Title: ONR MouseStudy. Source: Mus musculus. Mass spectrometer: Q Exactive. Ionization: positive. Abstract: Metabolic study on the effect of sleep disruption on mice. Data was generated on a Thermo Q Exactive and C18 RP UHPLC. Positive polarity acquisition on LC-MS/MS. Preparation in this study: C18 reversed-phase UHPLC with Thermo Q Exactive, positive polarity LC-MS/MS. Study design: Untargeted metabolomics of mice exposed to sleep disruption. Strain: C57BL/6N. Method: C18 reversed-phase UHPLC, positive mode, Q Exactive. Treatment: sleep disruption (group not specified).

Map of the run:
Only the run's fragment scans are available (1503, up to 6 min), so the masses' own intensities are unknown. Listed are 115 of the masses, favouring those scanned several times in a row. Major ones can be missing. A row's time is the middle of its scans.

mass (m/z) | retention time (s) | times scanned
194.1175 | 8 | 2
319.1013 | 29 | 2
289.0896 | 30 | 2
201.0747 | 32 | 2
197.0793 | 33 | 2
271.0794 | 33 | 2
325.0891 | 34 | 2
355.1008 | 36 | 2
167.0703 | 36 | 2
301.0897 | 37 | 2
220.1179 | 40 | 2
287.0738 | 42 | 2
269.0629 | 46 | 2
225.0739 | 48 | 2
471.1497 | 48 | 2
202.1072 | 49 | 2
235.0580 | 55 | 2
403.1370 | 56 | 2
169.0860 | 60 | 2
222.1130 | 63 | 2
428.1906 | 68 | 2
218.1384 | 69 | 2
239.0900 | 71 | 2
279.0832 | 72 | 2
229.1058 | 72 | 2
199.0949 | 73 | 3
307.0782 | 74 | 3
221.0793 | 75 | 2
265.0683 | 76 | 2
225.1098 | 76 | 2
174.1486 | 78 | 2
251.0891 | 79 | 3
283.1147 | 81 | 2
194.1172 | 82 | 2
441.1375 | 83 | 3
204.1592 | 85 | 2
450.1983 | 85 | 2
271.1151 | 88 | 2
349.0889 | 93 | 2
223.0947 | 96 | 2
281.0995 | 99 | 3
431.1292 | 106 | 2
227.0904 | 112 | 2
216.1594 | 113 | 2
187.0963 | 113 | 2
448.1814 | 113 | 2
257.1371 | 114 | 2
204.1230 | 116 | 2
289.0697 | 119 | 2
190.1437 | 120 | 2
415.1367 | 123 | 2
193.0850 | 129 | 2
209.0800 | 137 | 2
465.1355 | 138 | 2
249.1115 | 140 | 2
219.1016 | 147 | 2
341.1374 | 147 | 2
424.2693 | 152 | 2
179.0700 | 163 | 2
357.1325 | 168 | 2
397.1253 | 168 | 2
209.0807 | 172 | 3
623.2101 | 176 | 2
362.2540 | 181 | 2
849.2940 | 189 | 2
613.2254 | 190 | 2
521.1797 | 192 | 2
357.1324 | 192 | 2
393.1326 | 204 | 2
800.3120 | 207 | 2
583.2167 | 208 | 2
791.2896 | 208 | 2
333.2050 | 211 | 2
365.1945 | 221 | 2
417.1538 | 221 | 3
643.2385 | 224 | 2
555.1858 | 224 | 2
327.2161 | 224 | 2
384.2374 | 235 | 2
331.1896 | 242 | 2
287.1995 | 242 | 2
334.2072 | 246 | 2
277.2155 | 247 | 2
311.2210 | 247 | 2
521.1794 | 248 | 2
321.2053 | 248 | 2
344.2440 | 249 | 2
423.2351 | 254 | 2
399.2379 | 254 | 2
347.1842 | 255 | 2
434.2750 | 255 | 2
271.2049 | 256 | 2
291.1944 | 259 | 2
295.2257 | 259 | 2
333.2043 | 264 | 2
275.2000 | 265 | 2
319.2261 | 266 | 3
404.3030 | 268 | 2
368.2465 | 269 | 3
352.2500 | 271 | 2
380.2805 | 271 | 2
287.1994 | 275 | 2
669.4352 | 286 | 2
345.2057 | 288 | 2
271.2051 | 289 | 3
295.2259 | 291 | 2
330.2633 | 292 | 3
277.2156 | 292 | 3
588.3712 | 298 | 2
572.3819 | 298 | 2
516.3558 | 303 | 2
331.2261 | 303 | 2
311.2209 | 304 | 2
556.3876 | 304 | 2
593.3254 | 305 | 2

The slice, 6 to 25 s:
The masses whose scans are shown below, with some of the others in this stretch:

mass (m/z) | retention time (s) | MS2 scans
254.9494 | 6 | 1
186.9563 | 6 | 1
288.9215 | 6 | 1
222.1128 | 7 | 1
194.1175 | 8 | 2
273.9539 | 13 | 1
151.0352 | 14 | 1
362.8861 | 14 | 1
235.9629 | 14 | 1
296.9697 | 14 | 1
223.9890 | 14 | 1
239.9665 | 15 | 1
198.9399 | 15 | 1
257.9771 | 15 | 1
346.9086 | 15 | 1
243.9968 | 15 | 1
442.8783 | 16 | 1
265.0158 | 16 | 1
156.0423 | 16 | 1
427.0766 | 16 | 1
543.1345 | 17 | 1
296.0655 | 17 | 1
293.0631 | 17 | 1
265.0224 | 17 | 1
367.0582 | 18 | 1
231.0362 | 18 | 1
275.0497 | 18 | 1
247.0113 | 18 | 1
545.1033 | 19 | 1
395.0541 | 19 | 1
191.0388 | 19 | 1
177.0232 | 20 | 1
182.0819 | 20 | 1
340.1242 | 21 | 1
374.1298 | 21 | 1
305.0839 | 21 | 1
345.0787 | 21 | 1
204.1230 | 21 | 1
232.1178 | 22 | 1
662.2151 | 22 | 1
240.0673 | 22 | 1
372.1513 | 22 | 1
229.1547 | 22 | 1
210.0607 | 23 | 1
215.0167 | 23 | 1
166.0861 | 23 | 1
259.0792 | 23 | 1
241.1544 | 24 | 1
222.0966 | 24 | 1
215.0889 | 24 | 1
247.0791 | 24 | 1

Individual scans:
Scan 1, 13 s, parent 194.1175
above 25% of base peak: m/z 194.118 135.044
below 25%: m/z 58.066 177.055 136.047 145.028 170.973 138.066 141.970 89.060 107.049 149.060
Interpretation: Tentatively (4-carboxyphenyl)methyl-trimethylazanium, C[N+](C)(C)Cc1ccc(C(=O)O)cc1 (C11H16NO2, [M]+).
Peak formulas, by exact mass:
- 194.118 C11H16NO2+ precursor
- 135.044 C8H7O2+ (loss of C3H9N)
- 107.049 C7H7O+ (loss of C4H9NO)
- 58.066 C3H8N+
Ranked candidates for C11H16NO2 [M]+:
- (4-carboxyphenyl)methyl-trimethylazanium, C[N+](C)(C)Cc1ccc(C(=O)O)cc1: 0.54
- (3-carboxyphenyl)methyl-trimethylazanium, C[N+](C)(C)Cc1cccc(C(=O)O)c1: 0.06
- not listed: 0.40

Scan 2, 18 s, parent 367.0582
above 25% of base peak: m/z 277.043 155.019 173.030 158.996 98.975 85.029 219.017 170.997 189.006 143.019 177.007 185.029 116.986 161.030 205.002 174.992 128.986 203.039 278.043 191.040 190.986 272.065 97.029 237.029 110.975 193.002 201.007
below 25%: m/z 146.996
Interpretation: By mass alone: 85.029 C4H5O2+.

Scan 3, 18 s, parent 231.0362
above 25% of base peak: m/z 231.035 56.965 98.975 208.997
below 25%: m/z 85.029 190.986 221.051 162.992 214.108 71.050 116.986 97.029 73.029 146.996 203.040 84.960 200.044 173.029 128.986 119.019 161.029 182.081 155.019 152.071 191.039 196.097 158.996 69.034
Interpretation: By mass alone: 85.029 C4H5O2+, 73.029 C3H5O2+, 69.034 C4H5O+.

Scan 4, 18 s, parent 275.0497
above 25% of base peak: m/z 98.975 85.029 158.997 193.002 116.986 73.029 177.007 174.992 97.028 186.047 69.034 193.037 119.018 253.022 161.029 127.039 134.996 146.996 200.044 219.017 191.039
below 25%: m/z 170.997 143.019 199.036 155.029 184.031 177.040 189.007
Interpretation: By mass alone: 85.029 C4H5O2+, 73.029 C3H5O2+, 69.034 C4H5O+.

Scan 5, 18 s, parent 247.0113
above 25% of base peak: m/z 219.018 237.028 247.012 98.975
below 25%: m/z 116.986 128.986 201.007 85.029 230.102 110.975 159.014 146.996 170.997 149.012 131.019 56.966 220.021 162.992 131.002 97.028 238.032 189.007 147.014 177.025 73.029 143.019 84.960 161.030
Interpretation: Likely calcium adduct ion: CaC7H11O7+.

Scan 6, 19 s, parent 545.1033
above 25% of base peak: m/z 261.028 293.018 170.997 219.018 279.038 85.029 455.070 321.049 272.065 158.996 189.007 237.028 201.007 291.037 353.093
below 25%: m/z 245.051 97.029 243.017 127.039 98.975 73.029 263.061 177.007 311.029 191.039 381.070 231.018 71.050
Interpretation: By mass alone: 85.029 C4H5O2+, 73.029 C3H5O2+, 71.050 C4H7O+.

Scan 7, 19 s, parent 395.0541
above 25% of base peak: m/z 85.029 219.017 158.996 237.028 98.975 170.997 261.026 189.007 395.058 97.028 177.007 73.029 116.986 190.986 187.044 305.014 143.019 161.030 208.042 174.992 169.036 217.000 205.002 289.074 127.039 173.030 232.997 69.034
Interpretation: By mass alone: 85.029 C4H5O2+, 73.029 C3H5O2+.

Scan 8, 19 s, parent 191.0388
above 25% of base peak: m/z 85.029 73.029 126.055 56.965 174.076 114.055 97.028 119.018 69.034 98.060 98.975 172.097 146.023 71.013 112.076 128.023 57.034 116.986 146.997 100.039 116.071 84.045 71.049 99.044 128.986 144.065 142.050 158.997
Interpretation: By mass alone: 85.029 C4H5O2+, 73.029 C3H5O2+, 71.013 C3H3O2+, 69.034 C4H5O+, 57.034 C3H5O+.

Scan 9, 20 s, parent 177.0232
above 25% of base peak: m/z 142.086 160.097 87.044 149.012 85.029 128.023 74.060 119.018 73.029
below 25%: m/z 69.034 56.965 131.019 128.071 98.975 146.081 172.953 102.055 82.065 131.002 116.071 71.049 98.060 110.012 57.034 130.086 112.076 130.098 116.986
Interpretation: Mass differences fit CH2O2 to 131.019. By mass alone: 87.044 C4H7O2+, 85.029 C4H5O2+, 73.029 C3H5O2+, 71.049 C4H7O+, 69.034 C4H5O+, 57.034 C3H5O+.

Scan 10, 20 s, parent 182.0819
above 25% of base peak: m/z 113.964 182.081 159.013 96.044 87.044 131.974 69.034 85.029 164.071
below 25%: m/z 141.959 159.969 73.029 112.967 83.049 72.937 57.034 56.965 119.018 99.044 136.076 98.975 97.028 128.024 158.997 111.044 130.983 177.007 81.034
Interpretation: Ion formula probably C9H12NO3+. This scan alone may not settle the call.

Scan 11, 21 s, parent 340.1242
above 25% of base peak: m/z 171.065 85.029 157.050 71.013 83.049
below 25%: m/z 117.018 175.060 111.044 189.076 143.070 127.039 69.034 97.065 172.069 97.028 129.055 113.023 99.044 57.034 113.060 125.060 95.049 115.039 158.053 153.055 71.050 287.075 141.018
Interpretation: Likely formula C12H18O10 ([M+NH4]+, ion C12H22NO10+).
Peak formulas, by exact mass:
- 189.076 C8H13O5+
- 175.060 C7H11O5+
- 171.065 C8H11O4+
- 157.050 C7H9O4+
- 143.070 C7H11O3+
- 129.055 C6H9O3+
- 127.039 C6H7O3+
- 125.060 C7H9O2+
- 117.018 C4H5O4+
- 115.039 C5H7O3+
- 113.060 C6H9O2+
- 113.023 C5H5O3+
- 111.044 C6H7O2+
- 99.044 C5H7O2+
- 97.065 C6H9O+
- 97.028 C5H5O2+
- 95.049 C6H7O+
- 85.029 C4H5O2+
- 83.049 C5H7O+
- 71.013 C3H3O2+
- 69.034 C4H5O+
- 57.034 C3H5O+
Ranked candidates for C12H18O10 [M+NH4]+:
- Lepidimoic acid, CC1OC(O)C(OC2OC(C(=O)O)=CC(O)C2O)C(O)C1O: 0.17
- CC(O)C(O)C(O)C(C=O)OC1OC(C(=O)O)=CC(O)C1O: 0.03
- not listed: 0.80

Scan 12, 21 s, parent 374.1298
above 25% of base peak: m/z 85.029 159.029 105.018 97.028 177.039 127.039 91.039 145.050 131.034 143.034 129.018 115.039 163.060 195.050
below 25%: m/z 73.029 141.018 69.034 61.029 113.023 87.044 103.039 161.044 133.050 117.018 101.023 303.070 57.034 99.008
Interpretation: Likely formula C12H20O12 ([M+NH4]+, ion C12H24NO12+).
Peak formulas, by exact mass:
- 303.070 C12H15O9+
- 195.050 C6H11O7+
- 177.039 C6H9O6+
- 163.060 C6H11O5+
- 161.044 C6H9O5+
- 159.029 C6H7O5+
- 145.050 C6H9O4+
- 143.034 C6H7O4+
- 141.018 C6H5O4+
- 133.050 C5H9O4+
- 131.034 C5H7O4+
- 129.018 C5H5O4+
- 127.039 C6H7O3+
- 117.018 C4H5O4+
- 115.039 C5H7O3+
- 113.023 C5H5O3+
- 105.018 C3H5O4+
- 103.039 C4H7O3+
- 101.023 C4H5O3+
- 99.008 C4H3O3+
- 97.028 C5H5O2+
- 91.039 C3H7O3+
- 87.044 C4H7O2+
- 85.029 C4H5O2+
- 73.029 C3H5O2+
- 69.034 C4H5O+
- 61.029 C2H5O2+
- 57.034 C3H5O+
Ranked candidates for C12H20O12 [M+NH4]+:
- OCC1OC(CO)(OC23OC(CO)C(O)C(O)C2(O)O3)C(O)C1O: 0.07
- O=C(O)C1(OC2OC(CO)C(O)C(O)C2O)OC(CO)C(O)C1O: 0.04
- not listed: 0.89

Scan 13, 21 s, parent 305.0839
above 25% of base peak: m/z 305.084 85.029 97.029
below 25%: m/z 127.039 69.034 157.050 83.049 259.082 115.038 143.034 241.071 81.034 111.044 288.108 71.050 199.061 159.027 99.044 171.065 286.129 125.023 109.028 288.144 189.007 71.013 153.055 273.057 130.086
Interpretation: Mass differences fit CH4O to 273.057, C6H10O4 to 159.027. By mass alone: 85.029 C4H5O2+, 71.050 C4H7O+, 71.013 C3H3O2+, 69.034 C4H5O+.

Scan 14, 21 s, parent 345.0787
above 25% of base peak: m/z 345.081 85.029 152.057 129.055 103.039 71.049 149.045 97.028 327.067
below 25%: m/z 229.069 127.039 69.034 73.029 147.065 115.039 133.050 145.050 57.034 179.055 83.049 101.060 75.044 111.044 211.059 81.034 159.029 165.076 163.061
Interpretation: Comes out with scan 11, and together they fit one molecule, C12H18O10, as [M+NH4]+ there and [M+Na]+ here. That would make the ion C12H18NaO10+.
Peak formulas, by exact mass:
- 345.081 C12H18NaO10+ precursor
- 327.067 C12H16NaO9+ (loss of H2O)
- 229.069 C8H14NaO6+
- 179.055 C6H11O6+
- 165.076 C6H13O5+
- 163.061 C6H11O5+
- 159.029 C6H7O5+
- 149.045 C5H9O5+
- 147.065 C6H11O4+
- 145.050 C6H9O4+
- 133.050 C5H9O4+
- 129.055 C6H9O3+
- 127.039 C6H7O3+
- 115.039 C5H7O3+
- 111.044 C6H7O2+
- 103.039 C4H7O3+
- 101.060 C5H9O2+
- 97.028 C5H5O2+
- 85.029 C4H5O2+
- 83.049 C5H7O+
- 81.034 C5H5O+
- 75.044 C3H7O2+
- 73.029 C3H5O2+
- 71.049 C4H7O+
- 69.034 C4H5O+
- 57.034 C3H5O+

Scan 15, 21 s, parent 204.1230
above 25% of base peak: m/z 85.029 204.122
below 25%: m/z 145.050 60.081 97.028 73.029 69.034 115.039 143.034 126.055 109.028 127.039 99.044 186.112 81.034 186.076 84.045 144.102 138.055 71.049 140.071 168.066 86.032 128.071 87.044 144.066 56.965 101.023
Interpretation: Ion formula C9H18NO4+; adduct and structure open.
Peak formulas, by exact mass:
- 204.122 C9H18NO4+ precursor
- 186.112 C9H16NO3+ (loss of H2O)
- 145.050 C6H9O4+ (loss of C3H9N)
- 144.102 C7H14NO2+ (loss of C2H4O2)
- 140.071 C7H10NO2+
- 138.055 C7H8NO2+
- 127.039 C6H7O3+
- 126.055 C6H8NO2+
- 115.039 C5H7O3+ (loss of C4H11NO)
- 109.028 C6H5O2+
- 99.044 C5H7O2+
- 97.028 C5H5O2+
- 85.029 C4H5O2+
- 84.045 C4H6NO+
- 81.034 C5H5O+
- 73.029 C3H5O2+
- 71.049 C4H7O+
- 69.034 C4H5O+
- 60.081 C3H10N+

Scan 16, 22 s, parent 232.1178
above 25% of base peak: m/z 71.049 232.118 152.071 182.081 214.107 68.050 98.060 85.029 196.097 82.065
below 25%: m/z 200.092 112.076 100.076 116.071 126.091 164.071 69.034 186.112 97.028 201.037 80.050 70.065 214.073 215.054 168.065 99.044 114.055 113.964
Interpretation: Ion formula C10H18NO5+; adduct and structure open.
Peak formulas, by exact mass:
- 232.118 C10H18NO5+ precursor
- 214.107 C10H16NO4+ (loss of H2O)
- 200.092 C9H14NO4+ (loss of CH4O)
- 196.097 C10H14NO3+ (loss of 2 H2O)
- 186.112 C9H16NO3+ (loss of CH2O2)
- 182.081 C9H12NO3+
- 168.065 C8H10NO3+
- 164.071 C9H10NO2+
- 152.071 C8H10NO2+
- 126.091 C7H12NO+
- 116.071 C5H10NO2+
- 114.055 C5H8NO2+
- 112.076 C6H10NO+
- 100.076 C5H10NO+
- 99.044 C5H7O2+
- 98.060 C5H8NO+
- 97.028 C5H5O2+
- 85.029 C4H5O2+
- 82.065 C5H8N+
- 80.050 C5H6N+
- 71.049 C4H7O+
- 70.065 C4H8N+
- 69.034 C4H5O+
- 68.050 C4H6N+

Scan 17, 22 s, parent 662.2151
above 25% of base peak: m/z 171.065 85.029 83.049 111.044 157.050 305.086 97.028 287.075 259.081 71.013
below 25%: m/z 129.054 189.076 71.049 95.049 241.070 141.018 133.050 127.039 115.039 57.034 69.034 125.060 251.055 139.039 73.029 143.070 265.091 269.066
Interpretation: Elutes with scan 11, and the two masses fit one molecule, C12H18O10, as [M+NH4]+ there and [2M+NH4]+ here. So this ion is probably C24H40NO20+.
Peak formulas, by exact mass:
- 305.086 C12H17O9+
- 287.075 C12H15O8+
- 269.066 C12H13O7+
- 265.091 C10H17O8+
- 259.081 C11H15O7+
- 251.055 C12H11O6+
- 241.070 C11H13O6+
- 189.076 C8H13O5+
- 171.065 C8H11O4+
- 157.050 C7H9O4+
- 143.070 C7H11O3+
- 141.018 C6H5O4+
- 139.039 C7H7O3+
- 133.050 C5H9O4+
- 129.054 C6H9O3+
- 127.039 C6H7O3+
- 125.060 C7H9O2+
- 115.039 C5H7O3+
- 111.044 C6H7O2+
- 97.028 C5H5O2+
- 95.049 C6H7O+
- 85.029 C4H5O2+
- 83.049 C5H7O+
- 73.029 C3H5O2+
- 71.049 C4H7O+
- 71.013 C3H3O2+
- 69.034 C4H5O+
- 57.034 C3H5O+

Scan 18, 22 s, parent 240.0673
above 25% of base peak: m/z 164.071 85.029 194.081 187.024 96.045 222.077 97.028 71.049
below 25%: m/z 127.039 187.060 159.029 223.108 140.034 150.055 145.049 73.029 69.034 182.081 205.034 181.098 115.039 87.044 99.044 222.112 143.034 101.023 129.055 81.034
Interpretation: By mass alone: 140.034 C6H6NO3+, 115.039 C5H7O3+, 101.023 C4H5O3+, 87.044 C4H7O2+, 85.029 C4H5O2+, 73.029 C3H5O2+, 69.034 C4H5O+.

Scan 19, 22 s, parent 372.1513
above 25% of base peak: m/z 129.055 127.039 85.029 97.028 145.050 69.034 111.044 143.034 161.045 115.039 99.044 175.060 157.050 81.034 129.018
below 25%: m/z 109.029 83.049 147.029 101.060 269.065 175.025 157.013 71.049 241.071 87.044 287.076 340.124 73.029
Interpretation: Likely formula C13H22O11 ([M+NH4]+, ion C13H26NO11+).
Peak formulas, by exact mass:
- 340.124 C12H22NO10+ (loss of CH4O)
- 287.076 C12H15O8+
- 269.065 C12H13O7+
- 241.071 C11H13O6+
- 175.060 C7H11O5+
- 175.025 C6H7O6+
- 161.045 C6H9O5+
- 157.050 C7H9O4+
- 157.013 C6H5O5+
- 147.029 C5H7O5+
- 145.050 C6H9O4+
- 143.034 C6H7O4+
- 129.055 C6H9O3+
- 129.018 C5H5O4+
- 127.039 C6H7O3+
- 115.039 C5H7O3+
- 111.044 C6H7O2+
- 109.029 C6H5O2+
- 101.060 C5H9O2+
- 99.044 C5H7O2+
- 97.028 C5H5O2+
- 87.044 C4H7O2+
- 85.029 C4H5O2+
- 83.049 C5H7O+
- 81.034 C5H5O+
- 73.029 C3H5O2+
- 71.049 C4H7O+
- 69.034 C4H5O+

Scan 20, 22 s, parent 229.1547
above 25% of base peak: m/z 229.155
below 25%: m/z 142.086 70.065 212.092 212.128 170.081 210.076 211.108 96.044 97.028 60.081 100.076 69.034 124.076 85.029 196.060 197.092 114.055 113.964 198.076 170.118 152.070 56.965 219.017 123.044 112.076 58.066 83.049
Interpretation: Ion formula probably C11H21N2O3+.
Peak formulas, by exact mass:
- 229.155 C11H21N2O3+ precursor
- 212.128 C11H18NO3+ (loss of NH3)
- 170.118 C9H16NO2+ (loss of C2H5NO)
- 170.081 C8H12NO3+ (loss of C3H9N)
- 152.070 C8H10NO2+
- 142.086 C7H12NO2+ (loss of C4H9NO)
- 124.076 C7H10NO+
- 123.044 C7H7O2+
- 114.055 C5H8NO2+
- 112.076 C6H10NO+
- 100.076 C5H10NO+
- 97.028 C5H5O2+
- 96.044 C5H6NO+
- 85.029 C4H5O2+
- 83.049 C5H7O+
- 70.065 C4H8N+
- 69.034 C4H5O+
- 60.081 C3H10N+
- 58.066 C3H8N+

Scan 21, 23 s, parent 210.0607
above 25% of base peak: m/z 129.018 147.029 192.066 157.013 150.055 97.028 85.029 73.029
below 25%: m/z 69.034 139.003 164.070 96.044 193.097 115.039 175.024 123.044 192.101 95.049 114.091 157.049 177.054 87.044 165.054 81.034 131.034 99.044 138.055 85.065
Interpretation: Ion formula C6H12NO7+; adduct and structure open.
Peak formulas, by exact mass:
- 175.024 C6H7O6+ (loss of H2O + NH3)
- 157.013 C6H5O5+ (loss of 2 H2O + NH3)
- 147.029 C5H7O5+ (loss of CH5NO2)
- 131.034 C5H7O4+ (loss of CH5NO3)
- 129.018 C5H5O4+
- 115.039 C5H7O3+ (loss of CH5NO4)
- 99.044 C5H7O2+
- 97.028 C5H5O2+
- 87.044 C4H7O2+
- 85.065 C5H9O+
- 85.029 C4H5O2+
- 81.034 C5H5O+
- 73.029 C3H5O2+
- 69.034 C4H5O+

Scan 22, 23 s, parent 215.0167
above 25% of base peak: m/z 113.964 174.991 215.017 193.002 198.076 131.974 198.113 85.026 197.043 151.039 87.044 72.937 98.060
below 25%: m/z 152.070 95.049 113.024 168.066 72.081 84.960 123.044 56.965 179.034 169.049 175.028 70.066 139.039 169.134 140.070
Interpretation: By mass alone: 113.024 C5H5O3+, 87.044 C4H7O2+.

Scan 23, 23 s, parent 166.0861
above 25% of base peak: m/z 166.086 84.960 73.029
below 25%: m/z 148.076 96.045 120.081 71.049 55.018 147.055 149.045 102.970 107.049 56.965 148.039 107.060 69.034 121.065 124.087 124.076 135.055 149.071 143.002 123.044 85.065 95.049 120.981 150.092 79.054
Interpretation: Ion formula C9H12NO2+; adduct and structure open.
Peak formulas, by exact mass:
- 166.086 C9H12NO2+ precursor
- 148.076 C9H10NO+ (loss of H2O)
- 124.076 C7H10NO+ (loss of C2H2O)
- 123.044 C7H7O2+ (loss of C2H5N)
- 121.065 C8H9O+ (loss of CH3NO)
- 120.081 C8H10N+ (loss of CH2O2)
- 107.049 C7H7O+ (loss of C2H5NO)
- 96.045 C5H6NO+ (loss of C4H6O)
- 95.049 C6H7O+ (loss of C3H5NO)
- 85.065 C5H9O+ (loss of C4H3NO)
- 79.054 C6H7+ (loss of C3H5NO2)
- 73.029 C3H5O2+ (loss of C6H7N)
- 71.049 C4H7O+ (loss of C5H5NO)
- 69.034 C4H5O+ (loss of C5H7NO)
- 55.018 C3H3O+

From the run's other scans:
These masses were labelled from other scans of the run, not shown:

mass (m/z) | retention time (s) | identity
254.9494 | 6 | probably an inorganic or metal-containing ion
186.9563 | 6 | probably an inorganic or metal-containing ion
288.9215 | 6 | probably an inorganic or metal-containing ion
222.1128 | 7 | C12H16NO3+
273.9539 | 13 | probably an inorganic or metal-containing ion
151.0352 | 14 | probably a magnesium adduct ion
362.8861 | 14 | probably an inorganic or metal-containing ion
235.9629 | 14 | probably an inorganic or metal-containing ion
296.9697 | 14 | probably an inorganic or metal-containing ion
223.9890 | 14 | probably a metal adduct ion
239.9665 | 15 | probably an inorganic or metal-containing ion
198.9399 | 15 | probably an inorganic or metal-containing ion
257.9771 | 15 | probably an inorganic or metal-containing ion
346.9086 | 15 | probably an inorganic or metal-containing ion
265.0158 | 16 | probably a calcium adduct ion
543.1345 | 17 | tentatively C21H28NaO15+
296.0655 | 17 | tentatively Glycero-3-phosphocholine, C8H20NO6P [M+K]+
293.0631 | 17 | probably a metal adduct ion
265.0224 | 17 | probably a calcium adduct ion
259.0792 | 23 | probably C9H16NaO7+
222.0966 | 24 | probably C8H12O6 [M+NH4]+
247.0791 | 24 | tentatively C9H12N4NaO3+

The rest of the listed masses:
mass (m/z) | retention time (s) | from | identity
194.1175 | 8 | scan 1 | tentatively (4-carboxyphenyl)methyl-trimethylazanium, C11H16NO2 [M]+, usually a lab contaminant
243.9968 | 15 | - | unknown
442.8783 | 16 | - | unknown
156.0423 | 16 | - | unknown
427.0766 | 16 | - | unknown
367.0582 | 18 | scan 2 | unknown
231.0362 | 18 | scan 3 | unknown
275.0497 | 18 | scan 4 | unknown
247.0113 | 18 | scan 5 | probably a calcium adduct ion
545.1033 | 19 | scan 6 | unknown
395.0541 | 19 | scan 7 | unknown
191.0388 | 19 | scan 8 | unknown
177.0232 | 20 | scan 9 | unknown
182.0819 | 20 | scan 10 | tentatively C9H12NO3+
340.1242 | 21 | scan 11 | probably C12H18O10 [M+NH4]+
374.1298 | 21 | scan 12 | probably C12H20O12 [M+NH4]+
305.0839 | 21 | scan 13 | unknown
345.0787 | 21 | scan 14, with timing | probably [M+Na]+ of the molecule that gives 340.1242 (C12H18O10)
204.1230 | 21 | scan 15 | C9H18NO4+
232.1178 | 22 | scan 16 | C10H18NO5+
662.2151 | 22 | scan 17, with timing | probably [2M+NH4]+ of the molecule that gives 340.1242 (C12H18O10)
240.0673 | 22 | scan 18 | unknown
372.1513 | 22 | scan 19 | probably C13H22O11 [M+NH4]+
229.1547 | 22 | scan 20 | tentatively C11H21N2O3+
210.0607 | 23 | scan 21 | C6H12NO7+
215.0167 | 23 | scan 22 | unknown
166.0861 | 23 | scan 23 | C9H12NO2+
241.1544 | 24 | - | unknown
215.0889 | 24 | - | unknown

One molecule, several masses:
- At 21 s, 3 masses probably come from one molecule, C12H18O10: 340.1242 [M+NH4]+, 345.0787 [M+Na]+ and 662.2151 [2M+NH4]+.